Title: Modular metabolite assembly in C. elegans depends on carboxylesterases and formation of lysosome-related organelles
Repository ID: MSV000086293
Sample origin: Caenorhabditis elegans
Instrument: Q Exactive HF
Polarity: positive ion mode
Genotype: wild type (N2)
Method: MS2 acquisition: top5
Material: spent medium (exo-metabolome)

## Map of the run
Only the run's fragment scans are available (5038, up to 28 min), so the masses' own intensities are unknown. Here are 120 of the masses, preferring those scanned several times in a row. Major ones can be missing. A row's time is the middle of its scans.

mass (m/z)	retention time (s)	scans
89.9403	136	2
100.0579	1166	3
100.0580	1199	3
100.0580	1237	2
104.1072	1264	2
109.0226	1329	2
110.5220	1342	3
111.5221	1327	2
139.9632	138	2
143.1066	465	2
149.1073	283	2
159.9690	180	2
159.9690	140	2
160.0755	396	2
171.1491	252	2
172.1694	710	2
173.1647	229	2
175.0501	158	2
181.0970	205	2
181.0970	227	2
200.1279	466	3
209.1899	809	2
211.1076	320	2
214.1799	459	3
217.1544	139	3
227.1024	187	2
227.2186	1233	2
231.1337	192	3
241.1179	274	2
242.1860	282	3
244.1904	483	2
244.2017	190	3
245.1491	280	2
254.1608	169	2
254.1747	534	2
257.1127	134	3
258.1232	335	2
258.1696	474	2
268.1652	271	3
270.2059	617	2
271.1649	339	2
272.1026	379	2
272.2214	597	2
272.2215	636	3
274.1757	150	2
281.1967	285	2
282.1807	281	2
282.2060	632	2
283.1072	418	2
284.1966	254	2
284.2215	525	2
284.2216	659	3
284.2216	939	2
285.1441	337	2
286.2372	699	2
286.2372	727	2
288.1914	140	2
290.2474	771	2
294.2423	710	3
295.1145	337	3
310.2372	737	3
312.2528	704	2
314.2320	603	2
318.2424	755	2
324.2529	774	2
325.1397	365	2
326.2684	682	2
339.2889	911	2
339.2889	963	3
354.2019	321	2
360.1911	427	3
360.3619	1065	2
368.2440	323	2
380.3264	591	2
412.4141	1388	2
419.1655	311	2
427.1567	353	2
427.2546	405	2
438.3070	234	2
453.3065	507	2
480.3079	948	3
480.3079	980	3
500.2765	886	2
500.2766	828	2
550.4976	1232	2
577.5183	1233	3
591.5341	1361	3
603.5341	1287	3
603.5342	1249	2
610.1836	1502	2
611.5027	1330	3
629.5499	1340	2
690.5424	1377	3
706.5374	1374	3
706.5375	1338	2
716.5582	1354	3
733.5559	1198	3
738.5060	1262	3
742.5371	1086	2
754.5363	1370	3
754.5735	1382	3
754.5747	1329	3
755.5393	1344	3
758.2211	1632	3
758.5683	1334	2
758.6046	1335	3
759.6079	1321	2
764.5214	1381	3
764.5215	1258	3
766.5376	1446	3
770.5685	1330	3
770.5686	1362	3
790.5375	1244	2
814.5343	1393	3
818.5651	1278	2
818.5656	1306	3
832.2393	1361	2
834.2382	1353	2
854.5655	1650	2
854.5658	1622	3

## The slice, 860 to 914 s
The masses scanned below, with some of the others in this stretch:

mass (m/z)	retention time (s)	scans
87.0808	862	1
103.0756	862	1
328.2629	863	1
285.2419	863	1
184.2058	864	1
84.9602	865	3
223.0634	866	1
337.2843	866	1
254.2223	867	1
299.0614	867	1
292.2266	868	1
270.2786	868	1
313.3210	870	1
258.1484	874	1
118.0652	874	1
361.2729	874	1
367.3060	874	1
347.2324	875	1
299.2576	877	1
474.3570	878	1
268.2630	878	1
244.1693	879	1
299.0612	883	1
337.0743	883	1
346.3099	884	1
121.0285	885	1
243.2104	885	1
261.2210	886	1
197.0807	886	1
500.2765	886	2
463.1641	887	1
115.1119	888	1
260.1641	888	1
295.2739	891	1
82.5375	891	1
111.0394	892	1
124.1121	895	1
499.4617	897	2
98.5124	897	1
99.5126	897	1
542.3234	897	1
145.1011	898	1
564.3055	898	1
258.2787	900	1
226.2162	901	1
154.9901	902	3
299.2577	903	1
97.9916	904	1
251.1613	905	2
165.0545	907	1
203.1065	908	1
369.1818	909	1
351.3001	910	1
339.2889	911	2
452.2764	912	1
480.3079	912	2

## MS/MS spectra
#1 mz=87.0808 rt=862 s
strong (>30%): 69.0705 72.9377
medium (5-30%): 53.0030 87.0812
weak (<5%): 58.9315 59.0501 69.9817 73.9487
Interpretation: Precursor loses H2O to 69.0705. Fragments with one fitting formula: 69.0705 C5H9+. No formula scored well. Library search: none.

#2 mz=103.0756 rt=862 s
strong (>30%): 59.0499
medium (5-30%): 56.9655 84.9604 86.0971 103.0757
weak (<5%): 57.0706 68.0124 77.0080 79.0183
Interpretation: Ion C5H11O2+, likely [M+H]+ of C5H10O2; structure open.
Candidates for C5H10O2 [M+H]+, with the chance of each: 2,4-Dimethyl-1,3-dioxolane, CC1COC(C)O1, p=0.15; none of these, p=0.85
Fragment ions: 59.0499 = C3H7O+; 103.0757 = precursor

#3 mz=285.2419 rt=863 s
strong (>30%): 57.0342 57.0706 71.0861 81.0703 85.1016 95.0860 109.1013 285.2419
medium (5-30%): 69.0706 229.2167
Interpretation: Ion formula C17H33O3+; adduct and structure open.
Fragment ions: 57.0342 = C3H5O+; 57.0706 = C4H9+; 69.0706 = C5H9+; 71.0861 = C5H11+; 81.0703 = C6H9+; 85.1016 = C6H13+; 95.0860 = C7H11+; 109.1013 = C8H13+; 229.2167 = C14H29O2+; 285.2419 = precursor

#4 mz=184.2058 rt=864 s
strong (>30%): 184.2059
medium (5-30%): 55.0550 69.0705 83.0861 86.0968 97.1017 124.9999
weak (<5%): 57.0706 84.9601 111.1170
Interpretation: Ion C12H26N+, likely [M+H]+ of C12H25N; structure open.
Fragment ions: 55.0550 = C4H7+; 57.0706 = C4H9+; 69.0705 = C5H9+; 83.0861 = C6H11+; 86.0968 = C5H12N+; 97.1017 = C7H13+; 111.1170 = C8H15+; 184.2059 = precursor

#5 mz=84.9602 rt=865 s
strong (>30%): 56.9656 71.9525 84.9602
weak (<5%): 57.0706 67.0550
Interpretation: Likely inorganic or metal-containing ion.

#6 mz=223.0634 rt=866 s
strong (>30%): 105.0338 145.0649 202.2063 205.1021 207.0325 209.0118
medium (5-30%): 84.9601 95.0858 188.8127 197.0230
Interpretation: Fragments with one fitting formula: 95.0858 C7H11+. No formula scored well. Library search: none.

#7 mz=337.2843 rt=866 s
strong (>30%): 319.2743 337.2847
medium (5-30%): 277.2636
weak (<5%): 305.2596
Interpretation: Ion C20H37N2O2+, likely [M+H]+ of C20H36N2O2; structure open.
Fragment ions: 319.2743 = C20H35N2O+; 337.2847 = precursor

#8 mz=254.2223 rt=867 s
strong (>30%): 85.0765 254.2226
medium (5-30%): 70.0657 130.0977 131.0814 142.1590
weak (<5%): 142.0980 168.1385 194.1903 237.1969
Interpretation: Best ion formula, uncertain: C14H28N3O+. Likely class: Carboxylic acids and derivatives.
Fragment ions: 70.0657 = C4H8N+; 85.0765 = C4H9N2+; 130.0977 = C5H12N3O+; 142.1590 = C9H20N+; 254.2226 = precursor

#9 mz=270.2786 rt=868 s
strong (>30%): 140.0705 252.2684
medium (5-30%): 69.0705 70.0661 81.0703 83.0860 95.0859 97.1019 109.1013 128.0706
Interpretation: Ion C17H36NO+, likely [M+H]+ of C17H35NO; structure open.
Fragment ions: 69.0705 = C5H9+; 70.0661 = C4H8N+; 81.0703 = C6H9+; 83.0860 = C6H11+; 95.0859 = C7H11+; 97.1019 = C7H13+; 109.1013 = C8H13+; 252.2684 = C17H34N+

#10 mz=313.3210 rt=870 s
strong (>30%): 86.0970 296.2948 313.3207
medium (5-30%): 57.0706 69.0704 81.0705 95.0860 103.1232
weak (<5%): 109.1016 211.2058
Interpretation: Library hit: CCCCCCCCCCCCCC(=O)NCCCCCN; C19H40N2O; [M+H]+. Chain isomers are possible.
Fragment ions: 57.0706 = C4H9+; 69.0704 = C5H9+; 81.0705 = C6H9+; 86.0970 = C5H12N+; 95.0860 = C7H11+; 103.1232 = C5H15N2+; 109.1016 = C8H13+; 211.2058 = C14H27O+; 296.2948 = C19H38NO+; 313.3207 = precursor

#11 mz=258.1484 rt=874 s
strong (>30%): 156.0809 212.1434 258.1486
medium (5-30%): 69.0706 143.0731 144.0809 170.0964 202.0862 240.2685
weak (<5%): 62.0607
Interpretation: Ion C16H20NO2+, likely [M+H]+ of C16H19NO2; structure open.
Candidates for C16H19NO2 [M+H]+, with the chance of each: 4-methyl-2-(naphthalen-2-ylamino)pentanoic acid, CC(C)CC(Nc1ccc2ccccc2c1)C(=O)O, p=0.15; none of these, p=0.85
Fragment ions: 69.0706 = C5H9+; 143.0731 = C10H9N+•; 144.0809 = C10H10N+; 156.0809 = C11H10N+; 170.0964 = C12H12N+; 202.0862 = C12H12NO2+; 212.1434 = C15H18N+; 258.1486 = precursor

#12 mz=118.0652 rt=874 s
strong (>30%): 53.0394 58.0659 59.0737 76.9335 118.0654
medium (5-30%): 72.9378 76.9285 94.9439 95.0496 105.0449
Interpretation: Ion formula C8H8N+; adduct and structure open.

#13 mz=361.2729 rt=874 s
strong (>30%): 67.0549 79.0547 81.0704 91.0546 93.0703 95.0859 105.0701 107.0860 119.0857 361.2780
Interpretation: Ion formula C23H37O3+; adduct and structure open.
Fragment ions: 67.0549 = C5H7+; 79.0547 = C6H7+; 81.0704 = C6H9+; 91.0546 = C7H7+; 93.0703 = C7H9+; 95.0859 = C7H11+; 105.0701 = C8H9+; 107.0860 = C8H11+; 119.0857 = C9H11+; 361.2780 = precursor

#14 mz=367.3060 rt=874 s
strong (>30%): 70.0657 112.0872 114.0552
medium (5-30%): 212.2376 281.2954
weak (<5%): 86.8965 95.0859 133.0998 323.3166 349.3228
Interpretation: Ion C20H39N4O2+, likely [M+H]+ of C20H38N4O2; structure open.
Fragment ions: 70.0657 = C4H8N+; 112.0872 = C5H10N3+; 114.0552 = C5H8NO2+; 212.2376 = C14H30N+; 281.2954 = C18H37N2+

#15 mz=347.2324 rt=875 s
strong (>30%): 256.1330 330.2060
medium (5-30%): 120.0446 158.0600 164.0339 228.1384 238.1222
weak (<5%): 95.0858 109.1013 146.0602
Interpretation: Best ion formula, uncertain: C20H31N2O3+.

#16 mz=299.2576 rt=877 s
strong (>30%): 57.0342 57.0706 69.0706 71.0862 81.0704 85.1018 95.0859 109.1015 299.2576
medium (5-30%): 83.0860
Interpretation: Likely the lipid MG 15:0 (C18H36O4, [M+H-H2O]+).
Fragment ions: 57.0342 = C3H5O+; 57.0706 = C4H9+; 69.0706 = C5H9+; 71.0862 = C5H11+; 81.0704 = C6H9+; 83.0860 = C6H11+; 85.1018 = C6H13+; 95.0859 = C7H11+; 109.1015 = C8H13+; 299.2576 = precursor

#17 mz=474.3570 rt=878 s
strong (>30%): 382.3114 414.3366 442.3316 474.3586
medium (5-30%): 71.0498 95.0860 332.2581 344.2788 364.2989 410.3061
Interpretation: Best ion formula, uncertain: C29H48NO4+.
Fragment ions: 71.0498 = C4H7O+; 95.0860 = C7H11+; 364.2989 = C23H40O3+•; 382.3114 = C26H40NO+; 410.3061 = C27H40NO2+; 414.3366 = C27H44NO2+; 442.3316 = C28H44NO3+; 474.3586 = precursor

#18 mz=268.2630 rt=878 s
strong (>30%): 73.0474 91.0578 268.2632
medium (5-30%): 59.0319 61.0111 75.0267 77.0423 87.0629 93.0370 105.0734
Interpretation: Best ion formula, uncertain: C17H34NO+. A better scan would help confirm this. Some main peaks are unassigned, so the spectrum may be mixed.

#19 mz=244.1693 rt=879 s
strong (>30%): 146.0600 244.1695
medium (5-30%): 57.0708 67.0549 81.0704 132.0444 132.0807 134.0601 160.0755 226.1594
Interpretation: Ion formula C16H22NO+; adduct and structure open.
Fragment ions: 57.0708 = C4H9+; 67.0549 = C5H7+; 81.0704 = C6H9+; 132.0444 = C8H6NO+; 132.0807 = C9H10N+; 134.0601 = C8H8NO+; 146.0600 = C9H8NO+; 160.0755 = C10H10NO+; 226.1594 = C16H20N+; 244.1695 = precursor

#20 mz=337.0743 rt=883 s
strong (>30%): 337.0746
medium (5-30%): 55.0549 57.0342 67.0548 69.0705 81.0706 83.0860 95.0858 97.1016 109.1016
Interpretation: Fragments with one fitting formula: 109.1016 C8H13+, 97.1016 C7H13+, 95.0858 C7H11+, 83.0860 C6H11+, 81.0706 C6H9+, 69.0705 C5H9+, 67.0548 C5H7+, 57.0342 C3H5O+. Ranked ion formulas (unconfirmed): C10H18NaO11+, score 0.13; C16H17O6S+, score 0.13. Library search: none.

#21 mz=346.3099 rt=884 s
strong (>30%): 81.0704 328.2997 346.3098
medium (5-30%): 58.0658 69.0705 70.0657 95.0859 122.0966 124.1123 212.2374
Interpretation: Ion C23H40NO+, likely [M+H]+ of C23H39NO; structure open.
Fragment ions: 58.0658 = C3H8N+; 69.0705 = C5H9+; 70.0657 = C4H8N+; 81.0704 = C6H9+; 95.0859 = C7H11+; 122.0966 = C8H12N+; 124.1123 = C8H14N+; 212.2374 = C14H30N+; 346.3098 = precursor

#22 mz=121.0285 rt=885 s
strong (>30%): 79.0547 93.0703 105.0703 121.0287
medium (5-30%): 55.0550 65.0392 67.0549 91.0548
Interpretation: Ion formula C7H5O2+; adduct and structure open. Some main peaks are unassigned, so the spectrum may be mixed.

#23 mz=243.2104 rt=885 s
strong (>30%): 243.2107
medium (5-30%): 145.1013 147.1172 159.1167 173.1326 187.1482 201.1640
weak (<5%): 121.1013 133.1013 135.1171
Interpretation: Ion formula C18H27+; adduct and structure open.
Candidates, with the chance of each: CC(=CCO)C1=CC2=C(CCCC1)CCCC2(C)C as [M+H-H2O]+, p=0.06; CC1=CCC2(O)C(C)(C)C3CC1C2(C)CC3=C(C)C as [M+H-H2O]+, p=0.04; C=C1C=C2CCC3CCCC2(C3C)C2C1C2(C)C as [M+H]+, p=0.03; none of these, p=0.87
Fragment ions: 121.1013 = C9H13+; 133.1013 = C10H13+; 135.1171 = C10H15+; 145.1013 = C11H13+; 147.1172 = C11H15+; 159.1167 = C12H15+; 173.1326 = C13H17+; 187.1482 = C14H19+; 201.1640 = C15H21+; 243.2107 = precursor

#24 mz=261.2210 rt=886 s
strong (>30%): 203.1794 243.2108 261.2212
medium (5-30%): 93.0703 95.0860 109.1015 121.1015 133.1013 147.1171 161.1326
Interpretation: Ion formula C18H29O+; adduct and structure open.
Fragment ions: 93.0703 = C7H9+; 95.0860 = C7H11+; 109.1015 = C8H13+; 121.1015 = C9H13+; 133.1013 = C10H13+; 147.1171 = C11H15+; 161.1326 = C12H17+; 203.1794 = C15H23+; 243.2108 = C18H27+; 261.2212 = precursor

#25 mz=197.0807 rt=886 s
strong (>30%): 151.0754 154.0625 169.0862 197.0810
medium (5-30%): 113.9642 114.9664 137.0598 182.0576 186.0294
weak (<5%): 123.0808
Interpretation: Ion C10H13O4+, likely [M+H]+ of C10H12O4; structure open.
Candidates for C10H12O4 [M+H]+, with the chance of each: 2,6-dimethoxy-3,5-dimethylcyclohexa-2,5-diene-1,4-dione, COC1=C(C)C(=O)C(C)=C(OC)C1=O, p=0.07; Aurantiogliocladin, COC1=C(OC)C(=O)C(C)=C(C)C1=O, p=0.05; 4,5-dimethoxy-3,6-dimethylcyclohexa-3,5-diene-1,2-dione, COC1=C(C)C(=O)C(=O)C(C)=C1OC, p=0.04; none of these, p=0.84
Fragment ions: 123.0808 = C8H11O+; 137.0598 = C8H9O2+; 151.0754 = C9H11O2+; 154.0625 = C8H10O3+•; 169.0862 = C9H13O3+; 182.0576 = C9H10O4+•; 197.0810 = precursor

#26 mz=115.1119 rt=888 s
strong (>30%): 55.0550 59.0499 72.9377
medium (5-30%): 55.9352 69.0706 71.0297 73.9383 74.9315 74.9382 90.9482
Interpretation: Ion C7H15O+, likely [M+H]+ of C7H14O; structure open.
Candidates for C7H14O [M+H]+, with the chance of each: 5-Methyl-2-hexanone, CC(=O)CCC(C)C, p=0.20; Heptanal, CCCCCCC=O, p=0.09; 4-methyl-2-hexanone, CCC(C)CC(C)=O, p=0.06; 3-Heptanone, CCCCC(=O)CC, p=0.05; 5-Methylhexan-3-one, CCC(=O)CC(C)C, p=0.03; none of these, p=0.57
Fragment ions: 55.0550 = C4H7+; 59.0499 = C3H7O+; 69.0706 = C5H9+

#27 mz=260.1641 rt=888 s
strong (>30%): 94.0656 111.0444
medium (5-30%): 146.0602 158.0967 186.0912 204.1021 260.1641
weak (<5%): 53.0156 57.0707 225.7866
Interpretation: Ion C16H22NO2+, likely [M+H]+ of C16H21NO2; structure open.
Fragment ions: 94.0656 = C6H8N+; 111.0444 = C6H7O2+; 146.0602 = C9H8NO+; 158.0967 = C11H12N+; 186.0912 = C12H12NO+; 204.1021 = C12H14NO2+; 260.1641 = precursor

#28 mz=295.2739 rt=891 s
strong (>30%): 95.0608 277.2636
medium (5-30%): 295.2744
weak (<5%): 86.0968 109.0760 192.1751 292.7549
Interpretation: Ion C18H35N2O+, likely [M+H]+ of C18H34N2O; structure open.

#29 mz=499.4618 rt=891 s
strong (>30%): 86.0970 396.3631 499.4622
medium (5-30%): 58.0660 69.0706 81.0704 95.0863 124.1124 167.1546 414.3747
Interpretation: Ion formula C33H59N2O+; adduct and structure open.
Fragment ions: 58.0660 = C3H8N+; 69.0706 = C5H9+; 81.0704 = C6H9+; 86.0970 = C5H12N+; 95.0863 = C7H11+; 124.1124 = C8H14N+; 167.1546 = C10H19N2+; 396.3631 = C28H46N+; 414.3747 = C28H48NO+; 499.4622 = precursor

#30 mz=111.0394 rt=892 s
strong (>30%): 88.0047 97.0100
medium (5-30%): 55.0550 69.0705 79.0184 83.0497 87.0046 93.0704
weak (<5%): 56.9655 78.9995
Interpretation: No formula scored well. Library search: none.

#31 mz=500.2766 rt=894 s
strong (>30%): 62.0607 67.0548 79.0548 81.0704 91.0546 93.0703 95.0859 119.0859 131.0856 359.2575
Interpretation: Lipid: LPE 20:5 (C25H42NO7P, [M+H]+).
Fragment ions: 62.0607 = C2H8NO+; 67.0548 = C5H7+; 79.0548 = C6H7+; 81.0704 = C6H9+; 91.0546 = C7H7+; 93.0703 = C7H9+; 95.0859 = C7H11+; 119.0859 = C9H11+; 131.0856 = C10H11+

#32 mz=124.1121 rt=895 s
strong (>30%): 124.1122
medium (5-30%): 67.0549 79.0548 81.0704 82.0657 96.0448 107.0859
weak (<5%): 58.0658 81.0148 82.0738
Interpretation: Ion formula C8H14N+; adduct and structure open.
Fragment ions: 58.0658 = C3H8N+; 67.0549 = C5H7+; 79.0548 = C6H7+; 81.0704 = C6H9+; 82.0657 = C5H8N+; 107.0859 = C8H11+; 124.1122 = precursor

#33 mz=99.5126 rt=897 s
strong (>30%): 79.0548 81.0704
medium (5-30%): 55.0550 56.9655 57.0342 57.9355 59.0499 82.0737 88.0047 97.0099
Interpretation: No formula scored well. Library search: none.

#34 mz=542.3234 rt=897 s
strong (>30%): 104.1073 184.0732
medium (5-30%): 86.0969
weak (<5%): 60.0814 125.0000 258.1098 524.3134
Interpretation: lysophosphatidylcholine; LPC 20:5; C28H48NO7P; [M+H]+.
Fragment ions: 86.0969 = C5H12N+; 104.1073 = C5H14NO+; 184.0732 = C5H15NO4P+

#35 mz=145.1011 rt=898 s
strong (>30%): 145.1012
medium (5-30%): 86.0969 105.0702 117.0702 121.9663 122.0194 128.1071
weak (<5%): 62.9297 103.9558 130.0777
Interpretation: Precursor loses C2H4 to 117.0702. Fragments with one fitting formula: 117.0702 C9H9+, 105.0702 C8H9+. No formula scored well. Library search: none.

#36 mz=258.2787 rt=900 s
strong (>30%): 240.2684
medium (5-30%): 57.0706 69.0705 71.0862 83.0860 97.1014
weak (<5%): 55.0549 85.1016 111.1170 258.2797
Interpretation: Ion C16H36NO+, likely [M+H]+ of C16H35NO; structure open.
Candidates for C16H35NO [M+H]+, with the chance of each: 1-aminohexadecan-2-ol, CCCCCCCCCCCCCCC(O)CN, p=0.22; CCCCCCCCCCCCC(O)CCCN (in silico), p=0.03; none of these, p=0.75
Fragment ions: 55.0549 = C4H7+; 57.0706 = C4H9+; 69.0705 = C5H9+; 71.0862 = C5H11+; 83.0860 = C6H11+; 85.1016 = C6H13+; 97.1014 = C7H13+; 111.1170 = C8H15+; 240.2684 = C16H34N+; 258.2797 = precursor

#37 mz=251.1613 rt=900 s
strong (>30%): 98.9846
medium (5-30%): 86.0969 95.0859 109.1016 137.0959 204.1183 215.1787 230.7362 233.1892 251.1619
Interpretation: Fragments with one fitting formula: 109.1016 C8H13+, 95.0859 C7H11+, 86.0969 C5H12N+. No formula scored well. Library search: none.

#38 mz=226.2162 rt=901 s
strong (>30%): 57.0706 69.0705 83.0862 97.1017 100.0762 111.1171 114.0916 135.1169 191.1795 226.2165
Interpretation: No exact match. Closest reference: FA 18:1 amide ([M+H]+ 282.2791), shifted by -56.0626 (-C4H8). (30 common, 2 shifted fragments) So [M+H]+ of C14H27NO. Suggests C4H8 fewer (shorter chain).
Fragment ions: 57.0706 = C4H9+; 69.0705 = C5H9+; 83.0862 = C6H11+; 97.1017 = C7H13+; 100.0762 = C5H10NO+; 111.1171 = C8H15+; 114.0916 = C6H12NO+; 191.1795 = C14H23+; 226.2165 = precursor

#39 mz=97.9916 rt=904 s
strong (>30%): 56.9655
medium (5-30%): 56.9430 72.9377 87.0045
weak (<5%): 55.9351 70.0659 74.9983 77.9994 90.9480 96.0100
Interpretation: Likely inorganic or metal-containing ion.

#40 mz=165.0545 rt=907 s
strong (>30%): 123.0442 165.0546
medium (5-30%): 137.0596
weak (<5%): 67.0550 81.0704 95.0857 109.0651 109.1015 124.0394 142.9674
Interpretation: Ion formula C9H9O3+; adduct and structure open.
Fragment ions: 81.0704 = C6H9+; 109.0651 = C7H9O+; 123.0442 = C7H7O2+; 137.0596 = C8H9O2+; 165.0546 = precursor

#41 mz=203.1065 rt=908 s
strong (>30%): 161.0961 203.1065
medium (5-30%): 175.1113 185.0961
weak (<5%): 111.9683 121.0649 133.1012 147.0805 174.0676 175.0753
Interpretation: Ion formula C13H15O2+; adduct and structure open.
Fragment ions: 121.0649 = C8H9O+; 133.1012 = C10H13+; 147.0805 = C10H11O+; 161.0961 = C11H13O+; 175.0753 = C11H11O2+; 175.1113 = C12H15O+; 185.0961 = C13H13O+; 203.1065 = precursor

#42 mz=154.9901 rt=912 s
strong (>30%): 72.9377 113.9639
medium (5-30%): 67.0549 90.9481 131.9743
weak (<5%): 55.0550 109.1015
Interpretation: Likely inorganic or metal-containing ion.

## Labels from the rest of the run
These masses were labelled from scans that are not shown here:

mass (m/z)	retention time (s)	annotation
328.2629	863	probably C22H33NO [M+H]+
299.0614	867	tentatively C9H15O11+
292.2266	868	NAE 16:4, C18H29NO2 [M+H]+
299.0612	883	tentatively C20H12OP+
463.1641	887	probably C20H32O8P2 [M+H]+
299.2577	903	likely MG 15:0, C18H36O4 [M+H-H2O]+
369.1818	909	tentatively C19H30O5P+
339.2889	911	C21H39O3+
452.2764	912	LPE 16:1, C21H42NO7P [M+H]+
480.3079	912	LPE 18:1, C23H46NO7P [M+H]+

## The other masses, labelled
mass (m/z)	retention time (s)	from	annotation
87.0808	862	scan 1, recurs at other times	unassigned (perhaps background, or a peak's tail)
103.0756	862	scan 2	probably C5H10O2 [M+H]+
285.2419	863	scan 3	C17H33O3+
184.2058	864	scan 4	probably C12H25N [M+H]+
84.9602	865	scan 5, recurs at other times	probably an inorganic or metal-containing ion (perhaps background, or a peak's tail)
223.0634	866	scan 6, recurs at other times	unassigned (perhaps background, or a peak's tail)
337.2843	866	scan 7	probably C20H36N2O2 [M+H]+
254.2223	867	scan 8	tentatively C14H28N3O+
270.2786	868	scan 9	probably C17H35NO [M+H]+
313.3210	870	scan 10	putatively CCCCCCCCCCCCCC(=O)NCCCCCN or an isomer, C19H40N2O [M+H]+
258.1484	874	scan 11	probably C16H19NO2 [M+H]+
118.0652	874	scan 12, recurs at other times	probably C8H8N+ (perhaps background, or a peak's tail)
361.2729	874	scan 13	C23H37O3+
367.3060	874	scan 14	probably C20H38N4O2 [M+H]+
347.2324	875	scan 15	tentatively C20H31N2O3+
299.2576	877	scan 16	likely MG 15:0, C18H36O4 [M+H-H2O]+
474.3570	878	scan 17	tentatively C29H48NO4+
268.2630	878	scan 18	tentatively C17H34NO+ (the spectrum may be mixed)
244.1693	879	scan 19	C16H22NO+
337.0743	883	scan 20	unassigned
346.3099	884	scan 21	probably C23H39NO [M+H]+
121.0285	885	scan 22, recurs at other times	probably C7H5O2+ (the spectrum may be mixed) (perhaps background, or a peak's tail)
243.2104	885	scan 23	C18H27+
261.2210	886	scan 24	C18H29O+
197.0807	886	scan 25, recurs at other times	probably C10H12O4 [M+H]+ (perhaps background, or a peak's tail)
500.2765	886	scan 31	LPE 20:5, C25H42NO7P [M+H]+
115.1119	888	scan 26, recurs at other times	probably C7H14O [M+H]+ (perhaps background, or a peak's tail)
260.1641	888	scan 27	probably C16H21NO2 [M+H]+
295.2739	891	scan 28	probably C18H34N2O [M+H]+
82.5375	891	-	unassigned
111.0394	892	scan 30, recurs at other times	unassigned (perhaps background, or a peak's tail)
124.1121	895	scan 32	C8H14N+
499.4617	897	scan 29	C33H59N2O+
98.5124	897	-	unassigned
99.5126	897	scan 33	unassigned
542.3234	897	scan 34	LPC 20:5, C28H48NO7P [M+H]+
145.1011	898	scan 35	unassigned
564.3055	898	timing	probably [M+Na]+ of the molecule that gives 542.3234 (LPC 20:5)
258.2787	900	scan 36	probably C16H35NO [M+H]+
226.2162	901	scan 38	probably C14H27NO [M+H]+
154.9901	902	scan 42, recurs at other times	probably an inorganic or metal-containing ion (perhaps background, or a peak's tail)
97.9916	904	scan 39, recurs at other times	probably an inorganic or metal-containing ion (perhaps background, or a peak's tail)
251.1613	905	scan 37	unassigned
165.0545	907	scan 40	C9H9O3+
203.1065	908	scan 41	C13H15O2+
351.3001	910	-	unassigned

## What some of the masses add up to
- At 897 s, 2 masses probably come from one molecule, LPC 20:5 (C28H48NO7P): 542.3234 [M+H]+ and 564.3055 [M+Na]+.